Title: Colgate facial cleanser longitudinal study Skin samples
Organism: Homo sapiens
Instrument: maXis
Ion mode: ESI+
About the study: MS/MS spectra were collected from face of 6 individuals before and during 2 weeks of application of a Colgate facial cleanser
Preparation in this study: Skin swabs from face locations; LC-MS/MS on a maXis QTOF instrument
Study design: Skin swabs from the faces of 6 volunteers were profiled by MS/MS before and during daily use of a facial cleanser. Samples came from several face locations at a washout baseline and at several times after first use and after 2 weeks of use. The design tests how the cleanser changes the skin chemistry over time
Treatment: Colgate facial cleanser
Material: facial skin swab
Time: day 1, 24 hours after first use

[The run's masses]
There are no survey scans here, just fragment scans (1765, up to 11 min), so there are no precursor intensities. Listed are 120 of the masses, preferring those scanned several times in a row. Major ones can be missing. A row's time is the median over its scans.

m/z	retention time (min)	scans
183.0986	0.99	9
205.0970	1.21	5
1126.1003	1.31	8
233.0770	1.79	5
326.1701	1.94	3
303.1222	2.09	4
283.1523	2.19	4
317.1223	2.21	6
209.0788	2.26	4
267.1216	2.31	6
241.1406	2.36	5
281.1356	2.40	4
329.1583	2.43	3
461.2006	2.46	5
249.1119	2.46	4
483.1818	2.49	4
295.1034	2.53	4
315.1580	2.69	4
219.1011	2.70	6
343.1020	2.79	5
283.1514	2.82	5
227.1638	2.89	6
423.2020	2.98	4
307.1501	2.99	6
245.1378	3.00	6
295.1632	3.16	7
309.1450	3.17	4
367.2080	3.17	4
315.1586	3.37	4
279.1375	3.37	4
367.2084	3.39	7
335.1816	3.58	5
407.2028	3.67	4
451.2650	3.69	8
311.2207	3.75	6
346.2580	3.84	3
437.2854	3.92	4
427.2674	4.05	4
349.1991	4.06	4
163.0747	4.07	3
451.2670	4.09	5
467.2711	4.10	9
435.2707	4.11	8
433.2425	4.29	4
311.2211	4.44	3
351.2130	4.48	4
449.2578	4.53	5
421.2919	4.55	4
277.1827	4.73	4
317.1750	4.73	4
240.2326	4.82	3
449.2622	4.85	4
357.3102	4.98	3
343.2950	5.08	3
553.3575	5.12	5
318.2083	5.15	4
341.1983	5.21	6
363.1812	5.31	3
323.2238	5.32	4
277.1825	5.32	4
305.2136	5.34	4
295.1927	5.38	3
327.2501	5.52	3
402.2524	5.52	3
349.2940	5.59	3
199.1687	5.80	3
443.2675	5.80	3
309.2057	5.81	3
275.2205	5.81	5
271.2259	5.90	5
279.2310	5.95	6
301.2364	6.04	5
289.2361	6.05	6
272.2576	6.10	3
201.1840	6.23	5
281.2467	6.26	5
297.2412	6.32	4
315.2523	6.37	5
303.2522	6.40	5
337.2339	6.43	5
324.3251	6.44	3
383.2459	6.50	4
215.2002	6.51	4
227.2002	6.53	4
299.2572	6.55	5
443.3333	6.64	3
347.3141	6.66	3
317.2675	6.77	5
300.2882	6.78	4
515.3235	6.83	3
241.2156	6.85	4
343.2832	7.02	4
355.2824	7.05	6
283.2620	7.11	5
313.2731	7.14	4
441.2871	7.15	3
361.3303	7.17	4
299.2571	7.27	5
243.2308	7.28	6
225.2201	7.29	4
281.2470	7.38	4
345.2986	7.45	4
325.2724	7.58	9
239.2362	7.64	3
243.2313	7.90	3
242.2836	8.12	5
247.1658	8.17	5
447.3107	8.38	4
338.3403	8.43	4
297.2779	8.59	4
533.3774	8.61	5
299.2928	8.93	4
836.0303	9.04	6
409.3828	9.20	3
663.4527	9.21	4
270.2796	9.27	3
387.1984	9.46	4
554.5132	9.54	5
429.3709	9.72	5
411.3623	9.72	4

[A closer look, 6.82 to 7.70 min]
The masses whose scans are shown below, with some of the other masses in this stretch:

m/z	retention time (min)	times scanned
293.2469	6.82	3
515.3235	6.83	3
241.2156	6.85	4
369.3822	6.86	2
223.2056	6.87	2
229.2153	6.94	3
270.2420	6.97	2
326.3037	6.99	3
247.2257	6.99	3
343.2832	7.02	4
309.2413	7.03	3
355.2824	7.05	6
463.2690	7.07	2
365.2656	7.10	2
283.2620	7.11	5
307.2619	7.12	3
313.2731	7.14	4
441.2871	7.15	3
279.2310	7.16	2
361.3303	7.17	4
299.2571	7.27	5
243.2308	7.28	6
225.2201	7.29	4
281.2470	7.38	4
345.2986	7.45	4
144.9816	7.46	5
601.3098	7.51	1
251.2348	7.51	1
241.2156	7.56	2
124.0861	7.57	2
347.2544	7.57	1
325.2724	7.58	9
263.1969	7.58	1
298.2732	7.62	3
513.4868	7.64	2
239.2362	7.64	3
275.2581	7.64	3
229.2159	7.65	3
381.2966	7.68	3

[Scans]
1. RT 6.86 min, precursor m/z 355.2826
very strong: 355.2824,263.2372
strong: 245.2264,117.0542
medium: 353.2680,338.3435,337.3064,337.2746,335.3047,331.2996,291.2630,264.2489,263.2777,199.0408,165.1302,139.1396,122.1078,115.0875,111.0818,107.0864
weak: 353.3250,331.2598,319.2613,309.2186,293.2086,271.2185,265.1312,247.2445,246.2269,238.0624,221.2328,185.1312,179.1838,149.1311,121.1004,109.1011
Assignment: Probably MG 18:2, C21H38O4, as [M+H]+. Confidence 0.90.
Fragment ions:
  355.2824 = precursor
  337.2746 = C21H37O3+ (H2O lost)
  319.2613 = C21H35O2+ (2 H2O lost)
  293.2086 = C18H29O3+
  263.2372 = C18H31O+ (C3H8O3 lost)
  245.2264 = C18H29+
  185.1312 = C14H17+
  149.1311 = C11H17+
  121.1004 = C9H13+
  117.0542 = C5H9O3+
  109.1011 = C8H13+
  107.0864 = C8H11+

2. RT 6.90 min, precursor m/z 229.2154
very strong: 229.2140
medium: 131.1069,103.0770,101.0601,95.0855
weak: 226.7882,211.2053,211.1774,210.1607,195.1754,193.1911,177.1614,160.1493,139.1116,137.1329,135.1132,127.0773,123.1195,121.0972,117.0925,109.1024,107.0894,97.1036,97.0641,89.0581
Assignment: Composition C14H29O2+; not identified further.

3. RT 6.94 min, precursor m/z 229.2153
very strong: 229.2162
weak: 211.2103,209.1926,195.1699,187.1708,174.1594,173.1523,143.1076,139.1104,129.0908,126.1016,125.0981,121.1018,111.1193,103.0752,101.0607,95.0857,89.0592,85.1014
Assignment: C14H29O2+; most likely C14H28O2 as [M+H]+. No structure assigned. Confidence 0.87.
Fragment ions:
  229.2162 = precursor
  173.1523 = C10H21O2+ (C4H8 lost)
  143.1076 = C8H15O2+ (C6H14 lost)
  129.0908 = C7H13O2+
  121.1018 = C9H13+
  103.0752 = C5H11O2+
  101.0607 = C5H9O2+
  95.0857 = C7H11+
  85.1014 = C6H13+
Structure candidates for C14H28O2 [M+H]+, most likely first:
  Dodecyl acetate, CCCCCCCCCCCCOC(C)=O 0.32
  Ethyl dodecanoate, CCCCCCCCCCCC(=O)OCC 0.12
  2-methyloctyl 2,2-dimethylpropanoate, CCCCCCC(C)COC(=O)C(C)(C)C 0.05
  other 0.51

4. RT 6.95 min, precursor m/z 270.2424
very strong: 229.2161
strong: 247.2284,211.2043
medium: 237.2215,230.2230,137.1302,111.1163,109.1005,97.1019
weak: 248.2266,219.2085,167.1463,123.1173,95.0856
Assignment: Tentative composition C16H32NO2+. Confidence 0.84.
Fragment ions:
  229.2161 = C14H29O2+ (C2H3N lost)
  211.2043 = C14H27O+ (C2H5NO lost)
  111.1163 = C8H15+
  109.1005 = C8H13+
  97.1019 = C7H13+
  95.0856 = C7H11+

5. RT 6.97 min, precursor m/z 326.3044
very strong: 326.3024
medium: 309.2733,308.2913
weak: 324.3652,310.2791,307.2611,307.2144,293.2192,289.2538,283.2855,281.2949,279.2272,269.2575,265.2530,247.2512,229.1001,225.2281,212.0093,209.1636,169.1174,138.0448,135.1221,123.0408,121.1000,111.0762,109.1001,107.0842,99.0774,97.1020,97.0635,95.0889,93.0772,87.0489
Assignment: C20H40NO2+; most likely C20H39NO2 as [M+H]+. No structure assigned.

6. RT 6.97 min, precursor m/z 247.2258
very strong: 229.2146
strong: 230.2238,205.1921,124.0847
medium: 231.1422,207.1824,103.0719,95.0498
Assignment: Tentative composition C14H31O3+. A better scan would help confirm this. Confidence 0.84.
Fragment ions:
  229.2146 = C14H29O2+ (H2O lost)

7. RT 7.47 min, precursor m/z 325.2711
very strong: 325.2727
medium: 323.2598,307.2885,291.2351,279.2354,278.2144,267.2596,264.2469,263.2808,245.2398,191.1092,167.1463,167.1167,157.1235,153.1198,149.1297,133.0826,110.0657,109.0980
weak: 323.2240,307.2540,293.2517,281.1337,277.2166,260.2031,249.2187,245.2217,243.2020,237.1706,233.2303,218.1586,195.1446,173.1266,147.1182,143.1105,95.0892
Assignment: Composition C20H37O3+; not identified further. A better scan would help confirm this.

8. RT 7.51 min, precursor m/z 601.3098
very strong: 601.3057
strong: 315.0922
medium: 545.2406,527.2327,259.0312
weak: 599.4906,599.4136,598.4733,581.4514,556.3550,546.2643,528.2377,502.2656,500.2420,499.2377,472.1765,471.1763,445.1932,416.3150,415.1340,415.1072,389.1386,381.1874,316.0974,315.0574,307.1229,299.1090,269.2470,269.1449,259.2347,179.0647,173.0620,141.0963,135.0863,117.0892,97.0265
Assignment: Composition C28H51NaO10P+; not identified further. A better scan would help confirm this.

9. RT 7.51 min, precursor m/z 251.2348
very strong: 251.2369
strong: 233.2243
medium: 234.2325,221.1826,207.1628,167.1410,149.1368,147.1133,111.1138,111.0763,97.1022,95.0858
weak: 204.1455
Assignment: Tentative composition C17H31O+. Confidence 0.79.
Fragment ions:
  251.2369 = precursor
  233.2243 = C17H29+ (H2O lost)
  97.1022 = C7H13+
  95.0858 = C7H11+

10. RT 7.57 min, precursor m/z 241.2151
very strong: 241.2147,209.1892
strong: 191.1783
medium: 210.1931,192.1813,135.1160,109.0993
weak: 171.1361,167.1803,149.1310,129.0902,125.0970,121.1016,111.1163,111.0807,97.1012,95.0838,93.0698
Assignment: Tentatively the lipid FA 14:1 methyl ester (C15H28O2, [M+H]+). Confidence 0.52.
Fragment ions:
  241.2147 = precursor
  209.1892 = C14H25O+ (CH4O lost)
  191.1783 = C14H23+
  167.1803 = C12H23+ (C3H6O2 lost)
  129.0902 = C7H13O2+
  125.0970 = C8H13O+
  121.1016 = C9H13+
  111.0807 = C7H11O+
  97.1012 = C7H13+

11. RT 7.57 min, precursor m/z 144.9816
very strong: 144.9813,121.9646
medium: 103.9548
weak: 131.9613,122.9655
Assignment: Reads as inorganic or metal-containing ion. Confidence 0.80.

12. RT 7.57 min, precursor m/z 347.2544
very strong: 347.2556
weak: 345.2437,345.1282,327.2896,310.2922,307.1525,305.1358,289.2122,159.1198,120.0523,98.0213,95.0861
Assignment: Tentative composition C20H36NaO3+. Another ion of the same compound would help confirm this.

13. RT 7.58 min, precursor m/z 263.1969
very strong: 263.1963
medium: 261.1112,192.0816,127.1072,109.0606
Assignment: Elutes with scan 10, and together they fit one molecule, C15H28O2, as [M+H]+ there and [M+Na]+ here. The ion is then C15H28NaO2+.

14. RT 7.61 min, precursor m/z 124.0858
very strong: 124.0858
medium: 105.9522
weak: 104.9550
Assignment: Tentative composition C6H10N3+. A better scan would help confirm this.

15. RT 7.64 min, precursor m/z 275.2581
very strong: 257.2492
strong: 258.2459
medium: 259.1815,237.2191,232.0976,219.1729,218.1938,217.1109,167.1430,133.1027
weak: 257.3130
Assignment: Tentative composition C16H35O3+. A better scan would help confirm this.

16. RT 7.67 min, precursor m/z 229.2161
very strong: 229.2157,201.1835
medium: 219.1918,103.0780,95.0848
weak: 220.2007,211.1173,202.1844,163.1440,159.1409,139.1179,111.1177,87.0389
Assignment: [M+H]+ of C14H28O2; a weak lead is Ethyl dodecanoate, CCCCCCCCCCCC(=O)OCC or something close to it. Confidence 0.52. Likely class: Fatty Acyls. A better scan would help confirm this.
Fragment ions:
  229.2157 = precursor
  201.1835 = C12H25O2+ (C2H4 lost)
  111.1177 = C8H15+
  95.0848 = C7H11+

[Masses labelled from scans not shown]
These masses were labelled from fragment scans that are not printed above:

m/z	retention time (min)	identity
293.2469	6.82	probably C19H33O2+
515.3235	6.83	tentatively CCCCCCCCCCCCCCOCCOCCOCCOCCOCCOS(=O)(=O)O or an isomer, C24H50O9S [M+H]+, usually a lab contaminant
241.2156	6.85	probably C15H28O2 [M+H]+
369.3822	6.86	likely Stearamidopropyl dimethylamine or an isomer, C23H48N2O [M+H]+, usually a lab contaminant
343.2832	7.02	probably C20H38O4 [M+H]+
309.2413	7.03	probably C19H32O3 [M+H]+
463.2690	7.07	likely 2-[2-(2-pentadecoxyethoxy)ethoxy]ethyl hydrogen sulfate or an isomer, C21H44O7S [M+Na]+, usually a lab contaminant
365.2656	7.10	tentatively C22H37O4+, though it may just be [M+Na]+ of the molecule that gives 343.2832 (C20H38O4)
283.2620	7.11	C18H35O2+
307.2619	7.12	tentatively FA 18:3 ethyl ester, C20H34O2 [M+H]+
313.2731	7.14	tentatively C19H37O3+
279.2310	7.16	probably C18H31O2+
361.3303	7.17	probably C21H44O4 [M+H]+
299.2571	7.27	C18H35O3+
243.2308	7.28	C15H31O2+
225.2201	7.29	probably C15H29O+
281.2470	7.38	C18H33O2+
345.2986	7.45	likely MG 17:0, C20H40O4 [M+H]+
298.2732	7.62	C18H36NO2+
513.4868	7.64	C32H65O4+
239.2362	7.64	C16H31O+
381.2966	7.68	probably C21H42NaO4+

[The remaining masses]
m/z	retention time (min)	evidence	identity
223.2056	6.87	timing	probably [M+H-H2O]+ of the molecule that gives 241.2156 (C15H28O2)
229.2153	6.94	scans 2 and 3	probably C14H28O2 [M+H]+
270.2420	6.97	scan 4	tentatively C16H32NO2+
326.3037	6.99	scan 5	probably C20H39NO2 [M+H]+
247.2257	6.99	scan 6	tentatively C14H31O3+
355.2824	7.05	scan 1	likely MG 18:2, C21H38O4 [M+H]+, though it lies in a PEG-type series
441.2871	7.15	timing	probably [M+H]+ of the molecule that gives 463.2690 (C21H44O7S), usually a lab contaminant
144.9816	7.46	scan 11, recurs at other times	probably an inorganic or metal-containing ion (perhaps background, or a peak's tail)
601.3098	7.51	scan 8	probably C28H51NaO10P+
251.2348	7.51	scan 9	tentatively C17H31O+
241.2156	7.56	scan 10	tentatively FA 14:1 methyl ester, C15H28O2 [M+H]+
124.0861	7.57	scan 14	tentatively C6H10N3+
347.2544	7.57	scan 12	tentatively C20H36NaO3+
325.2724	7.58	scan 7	probably C20H37O3+
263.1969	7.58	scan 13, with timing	probably [M+Na]+ of the molecule that gives 241.2156 (tentatively FA 14:1 methyl ester)
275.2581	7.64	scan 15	tentatively C16H35O3+
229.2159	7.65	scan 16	tentatively Ethyl dodecanoate or an isomer, C14H28O2 [M+H]+

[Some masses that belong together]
- At 6.85 min, 2 masses probably come from one molecule, C15H28O2: 241.2156 [M+H]+ and 223.2056 [M+H-H2O]+.
- At 7.07 min, 2 masses probably come from one molecule, likely 2-[2-(2-pentadecoxyethoxy)ethoxy]ethyl hydrogen sulfate or an isomer (C21H44O7S), usually a lab contaminant: 463.2690 [M+Na]+ and 441.2871 [M+H]+.
- At 7.56 min, 2 masses probably come from one molecule, tentatively FA 14:1 methyl ester (C15H28O2): 241.2156 [M+H]+ and 263.1969 [M+Na]+.